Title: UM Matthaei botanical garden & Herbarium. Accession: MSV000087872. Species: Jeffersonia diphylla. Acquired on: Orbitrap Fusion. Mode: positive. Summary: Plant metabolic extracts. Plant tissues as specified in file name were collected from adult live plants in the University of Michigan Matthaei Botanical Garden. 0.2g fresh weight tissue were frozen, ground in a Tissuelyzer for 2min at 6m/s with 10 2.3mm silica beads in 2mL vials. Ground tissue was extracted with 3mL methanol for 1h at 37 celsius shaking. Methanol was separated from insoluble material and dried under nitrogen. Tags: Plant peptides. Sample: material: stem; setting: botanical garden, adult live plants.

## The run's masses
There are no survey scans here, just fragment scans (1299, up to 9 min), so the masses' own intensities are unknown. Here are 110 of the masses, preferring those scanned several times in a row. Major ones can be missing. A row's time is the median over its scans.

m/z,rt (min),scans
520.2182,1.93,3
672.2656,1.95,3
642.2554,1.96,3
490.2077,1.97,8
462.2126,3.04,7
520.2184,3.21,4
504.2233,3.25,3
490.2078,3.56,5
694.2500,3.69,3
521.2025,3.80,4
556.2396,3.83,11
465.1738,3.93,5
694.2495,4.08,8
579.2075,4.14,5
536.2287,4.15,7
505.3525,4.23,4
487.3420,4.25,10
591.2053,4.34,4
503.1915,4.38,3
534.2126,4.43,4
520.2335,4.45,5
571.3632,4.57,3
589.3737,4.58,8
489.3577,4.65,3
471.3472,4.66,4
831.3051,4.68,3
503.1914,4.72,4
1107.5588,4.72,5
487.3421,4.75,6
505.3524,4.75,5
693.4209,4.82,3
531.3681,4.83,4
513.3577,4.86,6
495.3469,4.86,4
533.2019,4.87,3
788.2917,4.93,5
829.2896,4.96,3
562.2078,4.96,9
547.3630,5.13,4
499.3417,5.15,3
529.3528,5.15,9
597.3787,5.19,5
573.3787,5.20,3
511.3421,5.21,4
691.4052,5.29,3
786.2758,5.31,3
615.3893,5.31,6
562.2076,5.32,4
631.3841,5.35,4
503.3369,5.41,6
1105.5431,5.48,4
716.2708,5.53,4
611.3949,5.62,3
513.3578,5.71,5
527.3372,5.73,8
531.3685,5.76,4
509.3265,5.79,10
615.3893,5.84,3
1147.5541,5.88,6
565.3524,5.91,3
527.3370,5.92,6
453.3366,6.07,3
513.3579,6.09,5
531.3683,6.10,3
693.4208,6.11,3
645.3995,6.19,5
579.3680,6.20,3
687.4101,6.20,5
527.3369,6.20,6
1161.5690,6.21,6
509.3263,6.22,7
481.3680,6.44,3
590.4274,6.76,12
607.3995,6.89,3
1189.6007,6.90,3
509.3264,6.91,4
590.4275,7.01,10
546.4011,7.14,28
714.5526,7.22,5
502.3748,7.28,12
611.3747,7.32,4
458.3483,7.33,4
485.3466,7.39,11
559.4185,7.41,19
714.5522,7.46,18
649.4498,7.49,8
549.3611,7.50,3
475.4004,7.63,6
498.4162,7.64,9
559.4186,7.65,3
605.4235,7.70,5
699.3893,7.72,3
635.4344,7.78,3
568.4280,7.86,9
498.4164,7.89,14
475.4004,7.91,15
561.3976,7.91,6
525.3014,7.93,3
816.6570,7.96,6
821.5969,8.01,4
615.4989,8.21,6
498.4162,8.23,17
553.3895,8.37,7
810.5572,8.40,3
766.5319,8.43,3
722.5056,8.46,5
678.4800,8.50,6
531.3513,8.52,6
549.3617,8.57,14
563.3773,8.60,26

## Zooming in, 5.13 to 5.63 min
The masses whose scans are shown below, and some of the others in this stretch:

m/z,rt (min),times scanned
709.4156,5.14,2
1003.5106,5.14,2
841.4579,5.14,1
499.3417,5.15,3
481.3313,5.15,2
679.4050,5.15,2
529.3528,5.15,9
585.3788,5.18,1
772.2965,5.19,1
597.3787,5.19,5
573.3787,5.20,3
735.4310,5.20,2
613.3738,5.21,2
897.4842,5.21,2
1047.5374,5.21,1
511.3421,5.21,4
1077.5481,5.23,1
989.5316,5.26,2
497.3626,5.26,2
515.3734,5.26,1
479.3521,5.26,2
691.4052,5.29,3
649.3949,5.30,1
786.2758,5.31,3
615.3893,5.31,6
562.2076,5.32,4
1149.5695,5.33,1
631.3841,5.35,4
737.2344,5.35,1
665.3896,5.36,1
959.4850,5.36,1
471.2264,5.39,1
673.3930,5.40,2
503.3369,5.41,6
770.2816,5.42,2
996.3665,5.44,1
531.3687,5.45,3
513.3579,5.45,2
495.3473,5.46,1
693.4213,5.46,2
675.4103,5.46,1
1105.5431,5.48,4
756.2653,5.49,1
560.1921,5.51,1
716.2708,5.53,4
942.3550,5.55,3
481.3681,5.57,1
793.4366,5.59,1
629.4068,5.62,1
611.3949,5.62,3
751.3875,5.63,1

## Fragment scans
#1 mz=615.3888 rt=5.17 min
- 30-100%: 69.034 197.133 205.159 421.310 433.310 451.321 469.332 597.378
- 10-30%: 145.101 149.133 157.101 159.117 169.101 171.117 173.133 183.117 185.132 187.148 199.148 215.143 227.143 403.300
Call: Composition C36H55O8+; not identified further.
Peak formulas, by exact mass:
  69.034 C4H5O+
  145.101 C11H13+
  157.101 C12H13+
  169.101 C13H13+
  171.117 C13H15+
  183.117 C14H15+
  185.132 C14H17+
  187.148 C14H19+
  197.133 C15H17+
  199.148 C15H19+
  205.159 C14H21O+
  215.143 C15H19O+
  227.143 C16H19O+
  403.300 C29H39O+
  421.310 C29H41O2+
  433.310 C30H41O2+
  451.321 C30H43O3+
  469.332 C30H45O4+
  597.378 C36H53O7+ (H2O lost)

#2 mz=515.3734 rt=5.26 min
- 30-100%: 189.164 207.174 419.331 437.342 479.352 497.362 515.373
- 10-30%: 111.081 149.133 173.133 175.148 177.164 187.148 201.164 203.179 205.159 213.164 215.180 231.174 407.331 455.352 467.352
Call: Composition C32H51O5+; not identified further.
Peak formulas, by exact mass:
  111.081 C7H11O+
  175.148 C13H19+
  177.164 C13H21+
  187.148 C14H19+
  201.164 C15H21+
  203.179 C15H23+
  205.159 C14H21O+
  207.174 C14H23O+
  213.164 C16H21+
  215.180 C16H23+
  231.174 C16H23O+
  407.331 C29H43O+
  419.331 C30H43O+
  437.342 C30H45O2+ (C2H6O3 lost)
  455.352 C30H47O3+ (C2H4O2 lost)
  467.352 C31H47O3+ (CH4O2 lost)
  479.352 C32H47O3+ (2 H2O lost)
  497.362 C32H49O4+ (H2O lost)
  515.373 precursor

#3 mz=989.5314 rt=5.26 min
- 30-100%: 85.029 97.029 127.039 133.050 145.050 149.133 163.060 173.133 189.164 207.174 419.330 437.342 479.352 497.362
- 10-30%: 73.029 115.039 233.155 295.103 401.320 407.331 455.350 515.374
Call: Composition C49H81O20+; not identified further.
Peak formulas, by exact mass:
  73.029 C3H5O2+
  85.029 C4H5O2+
  97.029 C5H5O2+
  115.039 C5H7O3+
  127.039 C6H7O3+
  133.050 C5H9O4+
  145.050 C6H9O4+
  163.060 C6H11O5+
  207.174 C14H23O+
  233.155 C15H21O2+
  295.103 C11H19O9+
  401.320 C30H41+
  407.331 C29H43O+
  419.330 C30H43O+
  437.342 C30H45O2+
  455.350 C30H47O3+
  479.352 C32H47O3+
  497.362 C32H49O4+
  515.374 C32H51O5+

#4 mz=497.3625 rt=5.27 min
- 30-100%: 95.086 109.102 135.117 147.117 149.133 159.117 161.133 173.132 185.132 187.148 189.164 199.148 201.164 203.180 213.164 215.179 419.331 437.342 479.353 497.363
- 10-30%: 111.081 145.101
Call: Composition C32H49O4+; not identified further.
Peak formulas, by exact mass:
  95.086 C7H11+
  109.102 C8H13+
  111.081 C7H11O+
  135.117 C10H15+
  145.101 C11H13+
  147.117 C11H15+
  161.133 C12H17+
  185.132 C14H17+
  187.148 C14H19+
  199.148 C15H19+
  201.164 C15H21+
  203.180 C15H23+
  213.164 C16H21+
  215.179 C16H23+
  419.331 C30H43O+ (C2H6O3 lost)
  437.342 C30H45O2+ (C2H4O2 lost)
  479.353 C32H47O3+ (H2O lost)
  497.363 precursor

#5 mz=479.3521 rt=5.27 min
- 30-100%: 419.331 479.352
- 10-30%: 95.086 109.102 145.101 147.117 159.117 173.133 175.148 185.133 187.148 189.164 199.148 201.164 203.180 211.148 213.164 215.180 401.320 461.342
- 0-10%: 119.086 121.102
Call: Composition C32H47O3+; not identified further. Likely class: Prenol lipids.
Peak formulas, by exact mass:
  95.086 C7H11+
  109.102 C8H13+
  119.086 C9H11+
  121.102 C9H13+
  145.101 C11H13+
  147.117 C11H15+
  175.148 C13H19+
  185.133 C14H17+
  187.148 C14H19+
  199.148 C15H19+
  201.164 C15H21+
  203.180 C15H23+
  211.148 C16H19+
  213.164 C16H21+
  215.180 C16H23+
  401.320 C30H41+ (C2H6O3 lost)
  419.331 C30H43O+ (C2H4O2 lost)
  461.342 C32H45O2+ (H2O lost)
  479.352 precursor

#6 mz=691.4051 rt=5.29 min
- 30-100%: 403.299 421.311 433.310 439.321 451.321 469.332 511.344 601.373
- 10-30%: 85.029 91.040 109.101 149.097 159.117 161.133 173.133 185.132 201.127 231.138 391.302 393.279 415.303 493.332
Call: Composition C38H59O11+; not identified further.
Peak formulas, by exact mass:
  85.029 C4H5O2+
  91.040 C3H7O3+
  109.101 C8H13+
  149.097 C10H13O+
  161.133 C12H17+
  185.132 C14H17+
  201.127 C14H17O+
  231.138 C15H19O2+
  391.302 C28H39O+
  393.279 C27H37O2+
  403.299 C29H39O+
  421.311 C29H41O2+
  433.310 C30H41O2+
  439.321 C29H43O3+
  451.321 C30H43O3+
  469.332 C30H45O4+
  493.332 C32H45O4+
  511.344 C32H47O5+
  601.373 C35H53O8+ (C3H6O3 lost)

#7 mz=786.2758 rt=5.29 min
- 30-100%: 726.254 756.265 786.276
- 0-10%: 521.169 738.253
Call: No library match. No formula scored well. Neutral losses: CH2O to 756.265, C2H4O2 to 726.254.

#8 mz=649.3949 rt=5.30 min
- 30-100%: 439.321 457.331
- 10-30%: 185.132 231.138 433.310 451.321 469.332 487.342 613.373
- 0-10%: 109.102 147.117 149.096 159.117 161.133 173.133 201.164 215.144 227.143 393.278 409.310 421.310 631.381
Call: Composition C36H57O10+; not identified further. Likely class: Prenol lipids.
Peak formulas, by exact mass:
  109.102 C8H13+
  147.117 C11H15+
  149.096 C10H13O+
  161.133 C12H17+
  185.132 C14H17+
  201.164 C15H21+
  215.144 C15H19O+
  227.143 C16H19O+
  231.138 C15H19O2+
  393.278 C27H37O2+
  409.310 C28H41O2+
  421.310 C29H41O2+
  439.321 C29H43O3+
  451.321 C30H43O3+
  457.331 C29H45O4+
  469.332 C30H45O4+
  487.342 C30H47O5+
  613.373 C36H53O8+ (2 H2O lost)

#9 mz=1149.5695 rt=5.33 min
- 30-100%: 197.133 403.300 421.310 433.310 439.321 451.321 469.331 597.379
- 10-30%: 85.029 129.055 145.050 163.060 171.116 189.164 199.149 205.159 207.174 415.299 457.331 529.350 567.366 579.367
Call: [M+H]+ of C55H88O25; a weak lead is CC(=O)OC1CC(C)(C)CC2C3=CCC4C5(C)CCC(OC6OC(C(=O)O)C(O)C(OC7OCC(O)C(O)C7OC7OC(CO)C(O)C(O)C7O)C6OC6OC(CO)C(O)C(O)C6O)C(C)(C)C5CCC4(C)C3(C)CC(O)C12CO or something close to it.
Peak formulas, by exact mass:
  85.029 C4H5O2+
  129.055 C6H9O3+
  145.050 C6H9O4+
  163.060 C6H11O5+
  171.116 C13H15+
  197.133 C15H17+
  199.149 C15H19+
  205.159 C14H21O+
  207.174 C14H23O+
  403.300 C29H39O+
  415.299 C30H39O+
  421.310 C29H41O2+
  433.310 C30H41O2+
  439.321 C29H43O3+
  451.321 C30H43O3+
  457.331 C29H45O4+
  469.331 C30H45O4+

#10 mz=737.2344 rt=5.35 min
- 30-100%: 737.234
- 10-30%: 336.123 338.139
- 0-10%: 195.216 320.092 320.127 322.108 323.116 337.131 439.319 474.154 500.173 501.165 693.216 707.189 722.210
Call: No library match. Tentative formulas, best first: C40H37N2O12+, score 0.11.

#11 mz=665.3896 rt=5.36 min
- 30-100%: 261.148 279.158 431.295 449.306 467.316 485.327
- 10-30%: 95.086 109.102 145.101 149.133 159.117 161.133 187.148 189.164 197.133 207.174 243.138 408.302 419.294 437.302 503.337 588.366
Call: Likely formula C36H56O11 ([M+H]+, ion C36H57O11+).
Peak formulas, by exact mass:
  95.086 C7H11+
  109.102 C8H13+
  145.101 C11H13+
  161.133 C12H17+
  187.148 C14H19+
  197.133 C15H17+
  207.174 C14H23O+
  243.138 C16H19O2+
  261.148 C16H21O3+
  279.158 C16H23O4+
  408.302 C28H40O2+•
  467.316 C30H43O4+
  485.327 C30H45O5+
  503.337 C30H47O6+
  588.366 C34H52O8+•

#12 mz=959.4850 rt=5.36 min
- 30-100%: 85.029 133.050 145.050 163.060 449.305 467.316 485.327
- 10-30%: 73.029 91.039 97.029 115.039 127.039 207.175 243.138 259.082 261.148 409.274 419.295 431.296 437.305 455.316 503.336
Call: Likely formula C47H74O20 ([M+H]+, ion C47H75O20+). Likely class: Prenol lipids.
Peak formulas, by exact mass:
  73.029 C3H5O2+
  85.029 C4H5O2+
  91.039 C3H7O3+
  97.029 C5H5O2+
  115.039 C5H7O3+
  127.039 C6H7O3+
  133.050 C5H9O4+
  145.050 C6H9O4+
  163.060 C6H11O5+
  207.175 C14H23O+
  243.138 C16H19O2+
  259.082 C11H15O7+
  261.148 C16H21O3+
  409.274 C27H37O3+
  419.295 C29H39O2+
  431.296 C30H39O2+
  437.305 C29H41O3+
  449.305 C30H41O3+
  455.316 C29H43O4+
  467.316 C30H43O4+
  485.327 C30H45O5+
  503.336 C30H47O6+

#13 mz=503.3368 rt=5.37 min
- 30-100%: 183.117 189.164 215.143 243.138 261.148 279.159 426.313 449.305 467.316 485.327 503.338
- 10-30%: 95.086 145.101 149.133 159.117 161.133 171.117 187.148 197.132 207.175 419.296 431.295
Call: Composition C30H47O6+; not identified further.
Peak formulas, by exact mass:
  95.086 C7H11+
  145.101 C11H13+
  161.133 C12H17+
  171.117 C13H15+
  183.117 C14H15+
  187.148 C14H19+
  197.132 C15H17+
  207.175 C14H23O+
  215.143 C15H19O+
  243.138 C16H19O2+
  261.148 C16H21O3+
  279.159 C16H23O4+
  419.296 C29H39O2+
  426.313 C28H42O3+•
  431.295 C30H39O2+
  449.305 C30H41O3+ (3 H2O lost)
  467.316 C30H43O4+ (2 H2O lost)
  485.327 C30H45O5+ (H2O lost)
  503.338 precursor

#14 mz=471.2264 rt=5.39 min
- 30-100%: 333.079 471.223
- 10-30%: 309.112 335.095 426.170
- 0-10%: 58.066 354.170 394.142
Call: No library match. No formula scored well. Neutral losses: C2H7N to 426.170. By mass alone: 58.066 C3H8N+.

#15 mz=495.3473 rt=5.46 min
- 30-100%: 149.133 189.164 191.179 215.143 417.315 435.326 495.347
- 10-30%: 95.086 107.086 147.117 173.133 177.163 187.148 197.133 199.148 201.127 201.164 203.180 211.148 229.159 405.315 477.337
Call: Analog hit: 2a-Acetoxy-3,22-stictandione | CC(=O)OC1CC2(C)C(CCC3(C)C2CCC2C4(C)CCC(C)(C)C(=O)C4CCC23C)C(C)(C)C1=O | [M+H]+ | delta -4.0313 | -H4. 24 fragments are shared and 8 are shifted. That gives C32H46O4 ([M+H]+). Treat the relationship as a lead only.
Peak formulas, by exact mass:
  95.086 C7H11+
  107.086 C8H11+
  147.117 C11H15+
  177.163 C13H21+
  187.148 C14H19+
  191.179 C14H23+
  197.133 C15H17+
  199.148 C15H19+
  201.127 C14H17O+
  201.164 C15H21+
  203.180 C15H23+
  211.148 C16H19+
  215.143 C15H19O+
  229.159 C16H21O+
  417.315 C30H41O+ (C2H6O3 lost)
  435.326 C30H43O2+ (C2H4O2 lost)
  495.347 precursor

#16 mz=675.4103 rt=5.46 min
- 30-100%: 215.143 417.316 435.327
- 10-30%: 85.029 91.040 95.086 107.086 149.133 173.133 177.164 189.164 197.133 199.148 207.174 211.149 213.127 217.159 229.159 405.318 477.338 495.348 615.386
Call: Composition C38H59O10+; not identified further.
Peak formulas, by exact mass:
  85.029 C4H5O2+
  91.040 C3H7O3+
  95.086 C7H11+
  107.086 C8H11+
  177.164 C13H21+
  197.133 C15H17+
  199.148 C15H19+
  207.174 C14H23O+
  211.149 C16H19+
  213.127 C15H17O+
  215.143 C15H19O+
  217.159 C15H21O+
  229.159 C16H21O+
  417.316 C30H41O+
  435.327 C30H43O2+
  477.338 C32H45O3+
  495.348 C32H47O4+

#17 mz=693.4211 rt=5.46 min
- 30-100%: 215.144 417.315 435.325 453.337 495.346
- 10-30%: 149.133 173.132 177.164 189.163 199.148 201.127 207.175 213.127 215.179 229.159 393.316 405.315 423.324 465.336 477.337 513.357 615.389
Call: Composition C38H61O11+; not identified further.
Peak formulas, by exact mass:
  177.164 C13H21+
  199.148 C15H19+
  201.127 C14H17O+
  207.175 C14H23O+
  213.127 C15H17O+
  215.144 C15H19O+
  215.179 C16H23+
  229.159 C16H21O+
  393.316 C28H41O+
  405.315 C29H41O+
  423.324 C29H43O2+
  435.325 C30H43O2+
  453.337 C30H45O3+
  465.336 C31H45O3+
  495.346 C32H47O4+
  513.357 C32H49O5+
  615.389 C36H55O8+ (C2H6O3 lost)

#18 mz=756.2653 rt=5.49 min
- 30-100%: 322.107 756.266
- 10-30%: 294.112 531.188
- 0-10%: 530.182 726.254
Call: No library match. Tentative formulas, best first: C41H42NO13+, score 0.62. If right, neutral C41H41NO13, [M+H]+. Under C41H42NO13+: fragments: 726.254 C40H40NO12+, 531.188 C27H31O11+, 530.182 C30H28NO8+, 322.107 C19H16NO4+, 294.112 C18H16NO3+.

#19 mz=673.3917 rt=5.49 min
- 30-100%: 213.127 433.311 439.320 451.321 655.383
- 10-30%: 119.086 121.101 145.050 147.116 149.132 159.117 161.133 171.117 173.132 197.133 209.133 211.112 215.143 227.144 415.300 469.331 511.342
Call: Composition C38H57O10+; not identified further.
Peak formulas, by exact mass:
  119.086 C9H11+
  121.101 C9H13+
  145.050 C6H9O4+
  147.116 C11H15+
  161.133 C12H17+
  171.117 C13H15+
  197.133 C15H17+
  209.133 C16H17+
  211.112 C15H15O+
  213.127 C15H17O+
  215.143 C15H19O+
  227.144 C16H19O+
  415.300 C30H39O+
  433.311 C30H41O2+
  439.320 C29H43O3+
  451.321 C30H43O3+
  469.331 C30H45O4+
  511.342 C32H47O5+
  655.383 C38H55O9+ (H2O lost)

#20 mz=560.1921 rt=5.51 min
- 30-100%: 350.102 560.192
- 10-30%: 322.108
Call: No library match. Tentative formulas, best first: C31H30NO9+, score 0.52. If right, neutral C31H29NO9, [M+H]+. Under C31H30NO9+: fragments: 350.102 C20H16NO5+, 322.108 C19H16NO4+.

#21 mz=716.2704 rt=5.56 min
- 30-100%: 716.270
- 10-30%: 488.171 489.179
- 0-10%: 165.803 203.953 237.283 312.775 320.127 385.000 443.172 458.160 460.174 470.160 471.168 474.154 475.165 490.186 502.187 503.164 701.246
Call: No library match. Tentative formulas, best first: C39H42NO12+, score 0.44.

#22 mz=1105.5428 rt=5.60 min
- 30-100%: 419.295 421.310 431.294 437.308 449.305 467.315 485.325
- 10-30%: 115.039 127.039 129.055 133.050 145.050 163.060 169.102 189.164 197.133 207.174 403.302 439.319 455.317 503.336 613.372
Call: Likely formula C53H84O24 ([M+H]+, ion C53H85O24+).
Peak formulas, by exact mass:
  115.039 C5H7O3+
  127.039 C6H7O3+
  129.055 C6H9O3+
  133.050 C5H9O4+
  145.050 C6H9O4+
  163.060 C6H11O5+
  169.102 C13H13+
  197.133 C15H17+
  207.174 C14H23O+
  403.302 C29H39O+
  419.295 C29H39O2+
  421.310 C29H41O2+
  431.294 C30H39O2+
  439.319 C29H43O3+
  449.305 C30H41O3+
  455.317 C29H43O4+
  467.315 C30H43O4+
  485.325 C30H45O5+
  503.336 C30H47O6+
  613.372 C36H53O8+

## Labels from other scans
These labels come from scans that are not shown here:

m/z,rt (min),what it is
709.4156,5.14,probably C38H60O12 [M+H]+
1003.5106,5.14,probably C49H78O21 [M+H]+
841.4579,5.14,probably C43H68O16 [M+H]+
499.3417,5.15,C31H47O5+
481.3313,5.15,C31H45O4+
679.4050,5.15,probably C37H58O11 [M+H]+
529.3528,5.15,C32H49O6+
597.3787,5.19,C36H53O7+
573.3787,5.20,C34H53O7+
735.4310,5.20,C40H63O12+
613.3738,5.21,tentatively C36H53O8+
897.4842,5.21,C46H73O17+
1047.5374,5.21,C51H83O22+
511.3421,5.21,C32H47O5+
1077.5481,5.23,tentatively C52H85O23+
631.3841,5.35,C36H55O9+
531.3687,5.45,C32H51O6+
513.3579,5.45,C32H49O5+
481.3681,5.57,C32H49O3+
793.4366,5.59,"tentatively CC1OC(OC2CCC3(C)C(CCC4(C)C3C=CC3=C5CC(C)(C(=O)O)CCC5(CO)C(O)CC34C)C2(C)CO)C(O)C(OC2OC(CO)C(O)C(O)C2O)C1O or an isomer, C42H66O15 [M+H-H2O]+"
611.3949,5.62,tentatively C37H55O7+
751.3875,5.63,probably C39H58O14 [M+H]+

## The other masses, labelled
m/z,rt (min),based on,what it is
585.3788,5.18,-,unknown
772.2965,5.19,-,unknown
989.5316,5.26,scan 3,C49H81O20+
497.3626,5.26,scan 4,C32H49O4+
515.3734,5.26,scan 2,C32H51O5+
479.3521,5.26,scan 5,C32H47O3+
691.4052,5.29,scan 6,C38H59O11+
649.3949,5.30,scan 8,C36H57O10+
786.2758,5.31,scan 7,unknown
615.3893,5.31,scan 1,C36H55O8+
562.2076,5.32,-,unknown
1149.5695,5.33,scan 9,"tentatively CC(=O)OC1CC(C)(C)CC2C3=CCC4C5(C)CCC(OC6OC(C(=O)O)C(O)C(OC7OCC(O)C(O)C7OC7OC(CO)C(O)C(O)C7O)C6OC6OC(CO)C(O)C(O)C6O)C(C)(C)C5CCC4(C)C3(C)CC(O)C12CO or an isomer, C55H88O25 [M+H]+"
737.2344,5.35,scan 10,unknown
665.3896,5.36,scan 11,probably C36H56O11 [M+H]+
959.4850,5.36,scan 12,probably C47H74O20 [M+H]+
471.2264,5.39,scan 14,unknown
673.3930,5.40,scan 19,C38H57O10+
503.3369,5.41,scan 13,C30H47O6+
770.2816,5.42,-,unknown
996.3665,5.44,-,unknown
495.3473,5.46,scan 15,probably C32H46O4 [M+H]+
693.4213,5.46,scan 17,C38H61O11+
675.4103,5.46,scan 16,C38H59O10+
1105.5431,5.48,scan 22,probably C53H84O24 [M+H]+
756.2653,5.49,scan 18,unknown
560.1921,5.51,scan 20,unknown
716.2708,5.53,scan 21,unknown
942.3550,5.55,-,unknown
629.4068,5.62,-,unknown